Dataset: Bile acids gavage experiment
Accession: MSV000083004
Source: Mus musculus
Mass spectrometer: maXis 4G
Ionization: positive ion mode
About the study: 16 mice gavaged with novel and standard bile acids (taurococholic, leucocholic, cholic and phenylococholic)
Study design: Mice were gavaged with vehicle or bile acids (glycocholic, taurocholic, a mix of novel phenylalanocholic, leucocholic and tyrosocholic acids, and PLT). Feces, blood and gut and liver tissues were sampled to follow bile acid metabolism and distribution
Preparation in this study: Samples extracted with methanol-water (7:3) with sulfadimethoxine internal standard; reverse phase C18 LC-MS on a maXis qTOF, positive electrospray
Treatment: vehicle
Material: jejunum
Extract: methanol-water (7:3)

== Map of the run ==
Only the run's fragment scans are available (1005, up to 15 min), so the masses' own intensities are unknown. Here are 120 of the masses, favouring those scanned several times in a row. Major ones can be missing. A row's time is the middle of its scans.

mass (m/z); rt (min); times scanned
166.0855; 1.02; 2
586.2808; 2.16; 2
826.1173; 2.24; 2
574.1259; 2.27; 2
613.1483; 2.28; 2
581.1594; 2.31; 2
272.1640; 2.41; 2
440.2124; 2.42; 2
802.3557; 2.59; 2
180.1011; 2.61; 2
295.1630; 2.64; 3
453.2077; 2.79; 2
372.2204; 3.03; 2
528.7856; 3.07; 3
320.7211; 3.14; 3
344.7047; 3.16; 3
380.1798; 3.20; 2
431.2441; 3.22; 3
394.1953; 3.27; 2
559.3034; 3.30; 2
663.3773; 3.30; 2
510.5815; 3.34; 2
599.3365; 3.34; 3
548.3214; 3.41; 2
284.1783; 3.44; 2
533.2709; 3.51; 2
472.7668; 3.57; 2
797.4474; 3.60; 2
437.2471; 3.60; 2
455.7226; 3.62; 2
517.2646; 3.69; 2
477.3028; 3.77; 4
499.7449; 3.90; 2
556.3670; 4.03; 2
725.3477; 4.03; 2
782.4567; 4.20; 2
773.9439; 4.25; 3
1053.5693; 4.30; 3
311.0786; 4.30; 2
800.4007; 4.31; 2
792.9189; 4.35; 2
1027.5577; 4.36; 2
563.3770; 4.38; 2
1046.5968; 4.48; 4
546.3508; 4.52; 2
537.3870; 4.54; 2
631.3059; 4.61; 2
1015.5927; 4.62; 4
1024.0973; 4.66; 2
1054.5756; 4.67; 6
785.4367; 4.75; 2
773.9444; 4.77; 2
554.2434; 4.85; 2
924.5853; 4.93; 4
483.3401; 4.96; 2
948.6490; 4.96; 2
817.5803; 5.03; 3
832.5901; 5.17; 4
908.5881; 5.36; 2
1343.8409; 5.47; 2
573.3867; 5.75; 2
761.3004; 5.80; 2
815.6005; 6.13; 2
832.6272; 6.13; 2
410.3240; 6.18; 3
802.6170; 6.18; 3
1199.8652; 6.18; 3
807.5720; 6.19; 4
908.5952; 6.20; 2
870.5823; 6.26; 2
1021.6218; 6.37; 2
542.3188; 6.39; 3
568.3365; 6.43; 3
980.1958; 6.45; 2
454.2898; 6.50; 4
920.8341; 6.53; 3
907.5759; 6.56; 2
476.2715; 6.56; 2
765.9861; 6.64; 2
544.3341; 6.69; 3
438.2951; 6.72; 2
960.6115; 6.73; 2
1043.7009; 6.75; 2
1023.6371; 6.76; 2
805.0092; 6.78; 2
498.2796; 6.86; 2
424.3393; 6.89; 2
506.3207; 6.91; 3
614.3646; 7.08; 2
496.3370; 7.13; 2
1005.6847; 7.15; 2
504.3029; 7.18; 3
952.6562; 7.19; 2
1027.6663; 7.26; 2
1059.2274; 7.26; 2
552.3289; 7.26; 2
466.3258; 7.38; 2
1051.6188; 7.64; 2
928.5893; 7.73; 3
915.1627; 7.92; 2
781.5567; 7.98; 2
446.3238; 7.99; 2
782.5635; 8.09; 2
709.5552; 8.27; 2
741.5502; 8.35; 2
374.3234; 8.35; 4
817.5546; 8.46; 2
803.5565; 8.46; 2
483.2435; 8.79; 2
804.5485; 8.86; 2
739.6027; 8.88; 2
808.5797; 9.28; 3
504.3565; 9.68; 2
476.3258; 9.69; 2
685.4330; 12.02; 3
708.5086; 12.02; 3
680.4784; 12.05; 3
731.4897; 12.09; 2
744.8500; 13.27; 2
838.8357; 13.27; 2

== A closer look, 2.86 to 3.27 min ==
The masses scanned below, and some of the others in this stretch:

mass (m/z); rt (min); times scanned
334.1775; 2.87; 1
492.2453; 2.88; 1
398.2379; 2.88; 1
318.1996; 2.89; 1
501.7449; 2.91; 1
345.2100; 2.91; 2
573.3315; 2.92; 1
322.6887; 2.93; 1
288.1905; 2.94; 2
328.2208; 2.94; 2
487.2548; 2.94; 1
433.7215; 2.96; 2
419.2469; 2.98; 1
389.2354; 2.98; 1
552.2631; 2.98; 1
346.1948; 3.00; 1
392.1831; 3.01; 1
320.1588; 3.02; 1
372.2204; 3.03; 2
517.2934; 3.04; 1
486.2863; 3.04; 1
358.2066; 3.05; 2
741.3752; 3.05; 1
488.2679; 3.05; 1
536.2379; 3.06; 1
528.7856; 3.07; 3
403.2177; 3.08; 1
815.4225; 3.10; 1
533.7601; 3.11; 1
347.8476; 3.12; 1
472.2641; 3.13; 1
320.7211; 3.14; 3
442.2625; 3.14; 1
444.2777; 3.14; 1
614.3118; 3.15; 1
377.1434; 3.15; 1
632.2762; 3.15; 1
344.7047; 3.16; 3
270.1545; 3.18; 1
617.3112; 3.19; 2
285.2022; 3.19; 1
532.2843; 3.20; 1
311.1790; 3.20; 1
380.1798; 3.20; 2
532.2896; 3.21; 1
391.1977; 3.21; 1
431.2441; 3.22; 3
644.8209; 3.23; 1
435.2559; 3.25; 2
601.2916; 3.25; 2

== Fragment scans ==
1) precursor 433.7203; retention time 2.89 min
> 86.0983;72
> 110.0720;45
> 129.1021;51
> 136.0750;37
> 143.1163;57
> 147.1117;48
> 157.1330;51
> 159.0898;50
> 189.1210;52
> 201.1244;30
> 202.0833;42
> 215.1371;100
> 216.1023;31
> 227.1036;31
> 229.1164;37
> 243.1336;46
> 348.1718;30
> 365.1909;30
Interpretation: Small ions: 129.1021 C6H13N2O+.

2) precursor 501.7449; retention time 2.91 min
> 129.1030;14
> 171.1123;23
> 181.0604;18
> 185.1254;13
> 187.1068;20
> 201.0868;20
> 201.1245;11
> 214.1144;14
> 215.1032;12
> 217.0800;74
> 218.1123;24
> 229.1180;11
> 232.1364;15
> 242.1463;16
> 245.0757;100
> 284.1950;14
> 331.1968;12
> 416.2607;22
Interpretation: Unknown.

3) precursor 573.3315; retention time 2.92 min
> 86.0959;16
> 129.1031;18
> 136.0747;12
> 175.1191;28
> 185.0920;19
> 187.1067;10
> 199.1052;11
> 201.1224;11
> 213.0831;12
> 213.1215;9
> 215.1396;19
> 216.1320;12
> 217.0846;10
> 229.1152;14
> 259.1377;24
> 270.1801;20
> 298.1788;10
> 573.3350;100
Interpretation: Small ions: 86.0959 C5H12N+. Often a marker: 86.0959 (leucine or isoleucine immonium); isomers are possible.

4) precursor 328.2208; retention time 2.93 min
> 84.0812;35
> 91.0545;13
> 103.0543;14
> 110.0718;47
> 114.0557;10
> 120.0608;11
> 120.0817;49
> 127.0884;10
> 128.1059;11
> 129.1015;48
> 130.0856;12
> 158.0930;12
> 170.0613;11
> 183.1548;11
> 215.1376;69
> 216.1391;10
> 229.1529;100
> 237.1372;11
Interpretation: Small ions: 103.0543 C8H7+, 91.0545 C7H7+, 84.0812 C5H10N+. Often a marker: 84.0812 (lysine or pipecolate immonium); isomers are possible.

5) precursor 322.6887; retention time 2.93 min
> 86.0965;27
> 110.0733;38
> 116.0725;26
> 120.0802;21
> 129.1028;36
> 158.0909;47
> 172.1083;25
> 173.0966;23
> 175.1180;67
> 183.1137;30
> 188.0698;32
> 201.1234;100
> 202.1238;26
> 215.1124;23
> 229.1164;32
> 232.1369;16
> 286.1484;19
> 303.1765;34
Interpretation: Small ions: 120.0802 C8H10N+, 86.0965 C5H12N+. Often a marker: 120.0802 (phenylalanine immonium), 86.0965 (leucine or isoleucine immonium); isomers are possible.

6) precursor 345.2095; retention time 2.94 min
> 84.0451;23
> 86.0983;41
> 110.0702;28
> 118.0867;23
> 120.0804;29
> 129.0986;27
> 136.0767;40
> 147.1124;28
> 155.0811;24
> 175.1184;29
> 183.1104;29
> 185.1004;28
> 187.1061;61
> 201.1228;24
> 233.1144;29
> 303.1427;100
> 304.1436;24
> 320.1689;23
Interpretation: Small ions: 147.1124 C6H15N2O2+, 120.0804 C8H10N+, 118.0867 C5H12NO2+. Often a marker: 120.0804 (phenylalanine immonium); isomers are possible.

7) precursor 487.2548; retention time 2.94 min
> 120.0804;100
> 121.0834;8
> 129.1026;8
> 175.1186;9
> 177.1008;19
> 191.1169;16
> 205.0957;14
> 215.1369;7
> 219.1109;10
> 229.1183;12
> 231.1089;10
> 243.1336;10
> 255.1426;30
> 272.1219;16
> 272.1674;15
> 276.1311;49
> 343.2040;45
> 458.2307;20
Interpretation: Small ions: 129.1026 C6H13N2O+, 120.0804 C8H10N+. Often a marker: 120.0804 (phenylalanine immonium); isomers are possible.

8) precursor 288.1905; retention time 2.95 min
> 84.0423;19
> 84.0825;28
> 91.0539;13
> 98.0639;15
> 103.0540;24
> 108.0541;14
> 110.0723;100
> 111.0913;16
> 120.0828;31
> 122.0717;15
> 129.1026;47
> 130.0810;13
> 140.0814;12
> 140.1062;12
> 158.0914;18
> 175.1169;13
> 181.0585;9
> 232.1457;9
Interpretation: C13H26N3O4+; most likely C13H25N3O4 as [M+H]+. No structure assigned. This scan alone may not settle the call. Estimated probability 0.75.
Structure candidates for C13H25N3O4 [M+H]+, most likely first: 5% Gly-Ile-Val, CCC(C)C(NC(=O)CN)C(=O)NC(C(=O)O)C(C)C | 5% Gly-Val-Leu, CC(C)CC(NC(=O)C(NC(=O)CN)C(C)C)C(=O)O | 4% Gly-Val-Ile, CCC(C)C(NC(=O)C(NC(=O)CN)C(C)C)C(=O)O | 86% something else
Peaks: 158.0914 = C6H12N3O2+ loss of C7H14O2 | 140.1062 = C8H14NO+ loss of C5H12N2O3 | 140.0814 = C6H10N3O+ loss of C7H16O3 | 129.1026 = C6H13N2O+ loss of C7H13NO3 | 122.0717 = C6H8N3+ | 111.0913 = C6H11N2+ loss of C7H15NO4 | 103.0540 = C8H7+ | 91.0539 = C7H7+

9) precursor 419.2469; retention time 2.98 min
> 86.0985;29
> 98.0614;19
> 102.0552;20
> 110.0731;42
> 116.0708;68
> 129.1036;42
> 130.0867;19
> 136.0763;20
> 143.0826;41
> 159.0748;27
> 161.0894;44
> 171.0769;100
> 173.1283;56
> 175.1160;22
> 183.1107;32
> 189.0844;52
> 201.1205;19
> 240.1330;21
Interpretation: Ion formula probably C18H35N4O7+.

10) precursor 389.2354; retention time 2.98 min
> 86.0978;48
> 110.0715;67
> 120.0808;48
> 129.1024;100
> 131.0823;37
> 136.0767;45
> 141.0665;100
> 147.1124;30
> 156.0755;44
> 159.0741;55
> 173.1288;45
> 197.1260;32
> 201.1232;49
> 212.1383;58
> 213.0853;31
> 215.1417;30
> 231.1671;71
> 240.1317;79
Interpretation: Small ions: 147.1124 C6H15N2O2+, 129.1024 C6H13N2O+, 120.0808 C8H10N+. Often a marker: 120.0808 (phenylalanine immonium); isomers are possible.

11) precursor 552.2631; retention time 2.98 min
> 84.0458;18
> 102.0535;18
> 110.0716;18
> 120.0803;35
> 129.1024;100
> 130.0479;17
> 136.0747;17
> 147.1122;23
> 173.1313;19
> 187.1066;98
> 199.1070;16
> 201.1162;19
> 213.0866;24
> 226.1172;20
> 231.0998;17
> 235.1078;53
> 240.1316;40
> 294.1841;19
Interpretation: Small ions: 147.1122 C6H15N2O2+, 129.1024 C6H13N2O+, 120.0803 C8H10N+. Often a marker: 120.0803 (phenylalanine immonium); isomers are possible.

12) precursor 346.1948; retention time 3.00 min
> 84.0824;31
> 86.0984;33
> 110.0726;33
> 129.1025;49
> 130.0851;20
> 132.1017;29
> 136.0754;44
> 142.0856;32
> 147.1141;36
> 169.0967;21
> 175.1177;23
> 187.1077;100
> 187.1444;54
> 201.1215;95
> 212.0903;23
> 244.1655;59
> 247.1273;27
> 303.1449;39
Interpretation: [M+H]+ of C15H27N3O6; a weak lead is Leu-Asp-Val, CC(C)CC(N)C(=O)NC(CC(=O)O)C(=O)NC(C(=O)O)C(C)C or something close to it. Estimated probability 0.51.
Peaks: 244.1655 = C11H22N3O3+ loss of C4H6O3 | 187.1444 = C9H19N2O2+ loss of C6H9NO4 | 187.1077 = C8H15N2O3+ loss of C7H13NO3 | 169.0967 = C8H13N2O2+ loss of C7H15NO4 | 142.0856 = C7H12NO2+ | 136.0754 = C8H10NO+ | 132.1017 = C6H14NO2+ | 130.0851 = C6H12NO2+ | 129.1025 = C6H13N2O+

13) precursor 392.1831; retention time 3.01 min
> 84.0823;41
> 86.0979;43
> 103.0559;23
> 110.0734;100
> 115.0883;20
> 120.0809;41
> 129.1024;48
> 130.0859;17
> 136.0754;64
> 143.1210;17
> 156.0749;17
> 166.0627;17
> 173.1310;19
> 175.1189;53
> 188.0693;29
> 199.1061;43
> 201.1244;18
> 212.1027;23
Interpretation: Small ions: 136.0754 C8H10NO+, 129.1024 C6H13N2O+, 120.0809 C8H10N+. Often a marker: 136.0754 (tyrosine immonium), 120.0809 (phenylalanine immonium); isomers are possible.

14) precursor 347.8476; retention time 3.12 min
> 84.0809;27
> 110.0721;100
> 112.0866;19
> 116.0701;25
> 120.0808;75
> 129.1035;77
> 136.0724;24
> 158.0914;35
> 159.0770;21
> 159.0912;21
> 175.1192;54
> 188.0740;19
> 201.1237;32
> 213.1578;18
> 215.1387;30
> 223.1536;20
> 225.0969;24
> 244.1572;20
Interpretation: Small ions: 120.0808 C8H10N+, 116.0701 C5H10NO2+, 112.0866 C5H10N3+, 84.0809 C5H10N+. Often a marker: 120.0808 (phenylalanine immonium), 84.0809 (lysine or pipecolate immonium); isomers are possible.

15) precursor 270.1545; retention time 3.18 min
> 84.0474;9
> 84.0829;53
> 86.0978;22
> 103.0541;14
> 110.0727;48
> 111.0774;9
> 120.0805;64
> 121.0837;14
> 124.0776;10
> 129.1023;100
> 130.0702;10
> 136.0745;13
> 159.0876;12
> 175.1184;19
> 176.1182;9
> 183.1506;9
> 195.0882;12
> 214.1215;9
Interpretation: Small ions: 129.1023 C6H13N2O+.

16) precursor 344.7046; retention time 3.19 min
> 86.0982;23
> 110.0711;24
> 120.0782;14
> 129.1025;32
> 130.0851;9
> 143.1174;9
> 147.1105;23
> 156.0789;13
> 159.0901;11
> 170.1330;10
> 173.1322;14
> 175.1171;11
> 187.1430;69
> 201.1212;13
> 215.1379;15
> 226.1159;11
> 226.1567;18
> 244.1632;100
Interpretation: Small ions: 129.1025 C6H13N2O+, 110.0711 C5H8N3+. Often a marker: 110.0711 (histidine immonium); isomers are possible.

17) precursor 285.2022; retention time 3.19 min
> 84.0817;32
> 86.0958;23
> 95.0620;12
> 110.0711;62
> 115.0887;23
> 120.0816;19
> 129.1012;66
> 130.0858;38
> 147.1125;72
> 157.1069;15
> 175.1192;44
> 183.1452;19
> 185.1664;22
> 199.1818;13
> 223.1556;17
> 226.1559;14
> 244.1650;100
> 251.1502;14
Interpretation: Ion formula probably C12H25N6O2+. This spectrum alone may not be enough to confirm it. Estimated probability 0.66.
Structure candidates for C12H24N6O2 [M+H]+, most likely first: 14% N=C(N)NCCCCNC(=O)C1CCCN1C(=O)CN (in silico) | 86% something else
Peaks: 223.1556 = C11H19N4O+ loss of CH6N2O | 175.1192 = C6H15N4O2+ loss of C6H10N2 | 147.1125 = C6H15N2O2+ loss of C6H10N4 | 130.0858 = C6H12NO2+ loss of C6H13N5 | 120.0816 = C8H10N+ loss of C4H15N5O2 | 110.0711 = C5H8N3+ loss of C7H17N3O2 | 86.0958 = C5H12N+ loss of C7H13N5O2

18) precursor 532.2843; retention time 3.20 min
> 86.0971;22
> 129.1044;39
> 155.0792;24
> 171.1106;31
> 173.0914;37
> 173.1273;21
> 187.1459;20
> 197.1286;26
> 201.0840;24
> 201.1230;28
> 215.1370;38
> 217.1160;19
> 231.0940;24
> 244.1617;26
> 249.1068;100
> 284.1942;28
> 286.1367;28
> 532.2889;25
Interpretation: Small ions: 173.0914 C7H13N2O3+, 86.0971 C5H12N+. Often a marker: 86.0971 (leucine or isoleucine immonium); isomers are possible.

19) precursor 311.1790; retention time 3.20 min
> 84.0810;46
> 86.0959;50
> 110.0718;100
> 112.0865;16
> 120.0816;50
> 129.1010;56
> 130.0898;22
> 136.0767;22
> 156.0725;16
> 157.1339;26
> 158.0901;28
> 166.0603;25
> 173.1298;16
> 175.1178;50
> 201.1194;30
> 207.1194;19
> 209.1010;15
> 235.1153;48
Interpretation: Small ions: 157.1339 C8H17N2O+, 112.0865 C5H10N3+, 86.0959 C5H12N+, 84.0810 C5H10N+. Often a marker: 86.0959 (leucine or isoleucine immonium), 84.0810 (lysine or pipecolate immonium); isomers are possible.

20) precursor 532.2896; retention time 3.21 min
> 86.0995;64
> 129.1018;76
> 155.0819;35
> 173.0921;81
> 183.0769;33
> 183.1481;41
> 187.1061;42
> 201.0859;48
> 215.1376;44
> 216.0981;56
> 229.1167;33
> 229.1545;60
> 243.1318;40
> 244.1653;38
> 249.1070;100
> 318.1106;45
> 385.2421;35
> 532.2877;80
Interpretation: Small ions: 173.0921 C7H13N2O3+.

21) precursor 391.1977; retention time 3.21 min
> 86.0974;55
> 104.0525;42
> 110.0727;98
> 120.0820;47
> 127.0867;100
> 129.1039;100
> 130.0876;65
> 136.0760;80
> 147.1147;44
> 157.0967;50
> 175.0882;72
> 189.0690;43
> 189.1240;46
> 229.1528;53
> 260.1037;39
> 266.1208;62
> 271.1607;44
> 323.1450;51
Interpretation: Small ions: 136.0760 C8H10NO+, 127.0867 C6H11N2O+. Often a marker: 136.0760 (tyrosine immonium); isomers are possible.

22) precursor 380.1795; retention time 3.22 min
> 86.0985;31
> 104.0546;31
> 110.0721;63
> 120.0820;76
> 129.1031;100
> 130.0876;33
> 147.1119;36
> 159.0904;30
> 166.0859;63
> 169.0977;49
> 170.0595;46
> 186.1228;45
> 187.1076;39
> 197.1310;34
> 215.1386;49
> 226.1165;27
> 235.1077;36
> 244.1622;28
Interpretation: Ion formula probably C18H26N3O6+.

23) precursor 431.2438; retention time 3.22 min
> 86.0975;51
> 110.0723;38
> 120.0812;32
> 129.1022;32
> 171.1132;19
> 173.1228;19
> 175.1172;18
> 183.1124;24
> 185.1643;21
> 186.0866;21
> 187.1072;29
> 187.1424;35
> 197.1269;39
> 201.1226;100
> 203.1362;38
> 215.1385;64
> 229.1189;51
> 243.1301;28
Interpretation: Small ions: 129.1022 C6H13N2O+, 120.0812 C8H10N+. Often a marker: 120.0812 (phenylalanine immonium); isomers are possible.

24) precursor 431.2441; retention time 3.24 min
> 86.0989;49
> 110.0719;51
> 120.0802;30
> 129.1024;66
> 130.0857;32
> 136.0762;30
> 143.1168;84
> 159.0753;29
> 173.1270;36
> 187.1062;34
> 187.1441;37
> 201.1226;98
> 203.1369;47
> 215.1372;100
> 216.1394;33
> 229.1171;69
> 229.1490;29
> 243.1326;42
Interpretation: Small ions: 136.0762 C8H10NO+, 129.1024 C6H13N2O+, 120.0802 C8H10N+. Often a marker: 136.0762 (tyrosine immonium), 120.0802 (phenylalanine immonium); isomers are possible.

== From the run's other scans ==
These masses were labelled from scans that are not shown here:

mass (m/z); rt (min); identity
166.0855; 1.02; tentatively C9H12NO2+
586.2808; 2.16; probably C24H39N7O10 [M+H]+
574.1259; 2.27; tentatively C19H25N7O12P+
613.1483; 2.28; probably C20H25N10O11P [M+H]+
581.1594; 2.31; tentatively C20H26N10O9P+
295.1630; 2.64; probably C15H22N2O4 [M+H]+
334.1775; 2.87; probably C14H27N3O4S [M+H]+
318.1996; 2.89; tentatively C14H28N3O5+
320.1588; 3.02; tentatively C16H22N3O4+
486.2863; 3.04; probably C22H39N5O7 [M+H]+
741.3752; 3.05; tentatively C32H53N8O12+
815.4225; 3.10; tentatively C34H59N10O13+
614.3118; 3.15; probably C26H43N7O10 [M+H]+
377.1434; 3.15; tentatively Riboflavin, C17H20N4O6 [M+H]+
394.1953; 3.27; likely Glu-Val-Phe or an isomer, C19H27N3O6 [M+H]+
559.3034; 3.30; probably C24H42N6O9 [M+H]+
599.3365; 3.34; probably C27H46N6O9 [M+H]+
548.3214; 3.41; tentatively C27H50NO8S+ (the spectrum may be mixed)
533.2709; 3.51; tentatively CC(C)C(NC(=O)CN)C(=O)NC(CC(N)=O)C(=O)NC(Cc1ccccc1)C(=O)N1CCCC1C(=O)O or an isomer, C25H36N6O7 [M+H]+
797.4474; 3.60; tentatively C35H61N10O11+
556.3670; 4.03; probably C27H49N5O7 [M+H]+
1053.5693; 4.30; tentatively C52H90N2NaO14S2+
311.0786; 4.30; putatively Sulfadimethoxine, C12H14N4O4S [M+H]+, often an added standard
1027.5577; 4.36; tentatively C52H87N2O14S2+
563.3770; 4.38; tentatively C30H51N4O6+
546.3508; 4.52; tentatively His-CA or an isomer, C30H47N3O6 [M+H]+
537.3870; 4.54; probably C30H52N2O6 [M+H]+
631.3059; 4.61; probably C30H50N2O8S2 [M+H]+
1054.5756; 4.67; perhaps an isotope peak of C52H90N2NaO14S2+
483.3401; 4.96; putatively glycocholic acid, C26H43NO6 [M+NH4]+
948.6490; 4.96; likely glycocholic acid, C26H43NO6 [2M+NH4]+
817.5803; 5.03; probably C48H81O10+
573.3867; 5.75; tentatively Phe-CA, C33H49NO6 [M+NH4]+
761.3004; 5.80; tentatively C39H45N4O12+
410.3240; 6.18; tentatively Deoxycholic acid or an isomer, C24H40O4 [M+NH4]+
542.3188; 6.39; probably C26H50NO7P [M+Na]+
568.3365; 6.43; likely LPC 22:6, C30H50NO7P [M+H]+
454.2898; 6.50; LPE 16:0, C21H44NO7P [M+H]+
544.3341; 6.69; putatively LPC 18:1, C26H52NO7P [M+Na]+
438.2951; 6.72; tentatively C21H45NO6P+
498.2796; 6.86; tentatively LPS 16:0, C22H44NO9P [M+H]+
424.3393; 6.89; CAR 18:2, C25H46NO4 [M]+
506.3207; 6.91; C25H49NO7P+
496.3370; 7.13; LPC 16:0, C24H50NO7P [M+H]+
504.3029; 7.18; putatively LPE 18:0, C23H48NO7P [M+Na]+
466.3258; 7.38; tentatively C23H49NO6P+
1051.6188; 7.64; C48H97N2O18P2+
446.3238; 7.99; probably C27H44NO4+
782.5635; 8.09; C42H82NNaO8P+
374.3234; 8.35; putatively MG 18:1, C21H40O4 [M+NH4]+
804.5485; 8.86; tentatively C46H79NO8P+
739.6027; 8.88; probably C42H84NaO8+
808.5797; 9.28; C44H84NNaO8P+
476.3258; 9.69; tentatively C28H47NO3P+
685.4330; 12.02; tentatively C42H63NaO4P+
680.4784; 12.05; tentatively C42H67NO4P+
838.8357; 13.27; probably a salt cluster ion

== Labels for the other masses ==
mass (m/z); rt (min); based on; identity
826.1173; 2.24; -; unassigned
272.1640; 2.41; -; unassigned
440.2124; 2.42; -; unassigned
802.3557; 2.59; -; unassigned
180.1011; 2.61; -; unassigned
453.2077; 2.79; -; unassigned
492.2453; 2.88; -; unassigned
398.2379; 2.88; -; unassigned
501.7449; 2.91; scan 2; unassigned
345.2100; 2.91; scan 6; unassigned
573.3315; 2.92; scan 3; unassigned
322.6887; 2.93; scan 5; unassigned
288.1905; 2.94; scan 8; probably C13H25N3O4 [M+H]+
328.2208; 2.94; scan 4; unassigned
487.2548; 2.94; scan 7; unassigned
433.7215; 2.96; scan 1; unassigned
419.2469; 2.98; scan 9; tentatively C18H35N4O7+
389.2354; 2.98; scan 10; unassigned
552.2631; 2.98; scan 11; unassigned
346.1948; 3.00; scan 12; tentatively Leu-Asp-Val or an isomer, C15H27N3O6 [M+H]+
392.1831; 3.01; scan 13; unassigned
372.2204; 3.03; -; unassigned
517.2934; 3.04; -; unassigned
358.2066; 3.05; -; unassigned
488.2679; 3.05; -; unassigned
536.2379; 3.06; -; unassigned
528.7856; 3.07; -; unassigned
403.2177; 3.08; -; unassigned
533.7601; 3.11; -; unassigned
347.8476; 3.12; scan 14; unassigned
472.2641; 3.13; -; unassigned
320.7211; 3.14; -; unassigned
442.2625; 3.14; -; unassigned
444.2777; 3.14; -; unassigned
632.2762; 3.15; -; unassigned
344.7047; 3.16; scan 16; unassigned
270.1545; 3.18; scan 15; unassigned
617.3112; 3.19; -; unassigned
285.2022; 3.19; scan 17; tentatively C12H25N6O2+
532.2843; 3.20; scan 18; unassigned
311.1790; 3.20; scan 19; unassigned
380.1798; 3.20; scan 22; tentatively C18H26N3O6+
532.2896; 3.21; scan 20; unassigned
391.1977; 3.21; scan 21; unassigned
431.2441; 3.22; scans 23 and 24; unassigned
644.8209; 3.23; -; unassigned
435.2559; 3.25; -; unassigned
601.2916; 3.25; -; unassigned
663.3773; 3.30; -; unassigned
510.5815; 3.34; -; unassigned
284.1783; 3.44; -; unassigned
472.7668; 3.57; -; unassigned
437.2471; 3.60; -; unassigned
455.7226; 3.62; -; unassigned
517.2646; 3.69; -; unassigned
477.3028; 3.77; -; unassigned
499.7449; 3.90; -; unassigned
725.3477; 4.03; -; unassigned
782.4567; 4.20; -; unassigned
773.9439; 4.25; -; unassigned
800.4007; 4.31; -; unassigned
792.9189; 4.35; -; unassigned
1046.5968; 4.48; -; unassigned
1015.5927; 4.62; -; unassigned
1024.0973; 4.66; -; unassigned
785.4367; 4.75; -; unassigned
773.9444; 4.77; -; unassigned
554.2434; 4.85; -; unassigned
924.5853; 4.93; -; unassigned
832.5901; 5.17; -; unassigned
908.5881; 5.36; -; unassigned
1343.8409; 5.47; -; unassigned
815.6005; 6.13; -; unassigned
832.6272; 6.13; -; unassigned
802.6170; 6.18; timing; probably [2M+NH4]+ of the molecule that gives 410.3240 (tentatively Deoxycholic acid or an isomer)
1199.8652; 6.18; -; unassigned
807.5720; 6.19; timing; probably [2M+Na]+ of the molecule that gives 410.3240 (tentatively Deoxycholic acid or an isomer)
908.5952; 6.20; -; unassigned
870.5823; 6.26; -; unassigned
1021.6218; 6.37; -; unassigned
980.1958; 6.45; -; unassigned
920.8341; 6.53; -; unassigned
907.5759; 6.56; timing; probably [2M+H]+ of the molecule that gives 454.2898 (LPE 16:0)
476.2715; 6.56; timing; probably [M+Na]+ of the molecule that gives 454.2898 (LPE 16:0)
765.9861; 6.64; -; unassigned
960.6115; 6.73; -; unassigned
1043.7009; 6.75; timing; probably [2M+H]+ of the molecule that gives 544.3341 (putatively LPC 18:1)
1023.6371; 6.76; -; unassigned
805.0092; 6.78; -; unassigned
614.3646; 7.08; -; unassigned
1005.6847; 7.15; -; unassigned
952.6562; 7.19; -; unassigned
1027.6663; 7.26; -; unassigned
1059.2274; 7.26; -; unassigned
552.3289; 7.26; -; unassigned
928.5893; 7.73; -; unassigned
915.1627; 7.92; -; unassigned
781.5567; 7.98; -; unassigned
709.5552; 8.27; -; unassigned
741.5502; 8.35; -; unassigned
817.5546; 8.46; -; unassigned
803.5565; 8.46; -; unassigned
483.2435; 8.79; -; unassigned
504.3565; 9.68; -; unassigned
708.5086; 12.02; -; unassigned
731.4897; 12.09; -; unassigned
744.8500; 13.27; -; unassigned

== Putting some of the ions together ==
- At 6.18 min, 3 masses probably come from one molecule, tentatively Deoxycholic acid or an isomer (C24H40O4): 410.3240 [M+NH4]+, 807.5720 [2M+Na]+ and 802.6170 [2M+NH4]+.
- At 6.50 min, 3 masses probably come from one molecule, LPE 16:0 (C21H44NO7P): 454.2898 [M+H]+, 476.2715 [M+Na]+ and 907.5759 [2M+H]+.
- At 6.69 min, 2 masses probably come from one molecule, putatively LPC 18:1 (C26H52NO7P): 544.3341 [M+Na]+ and 1043.7009 [2M+H]+.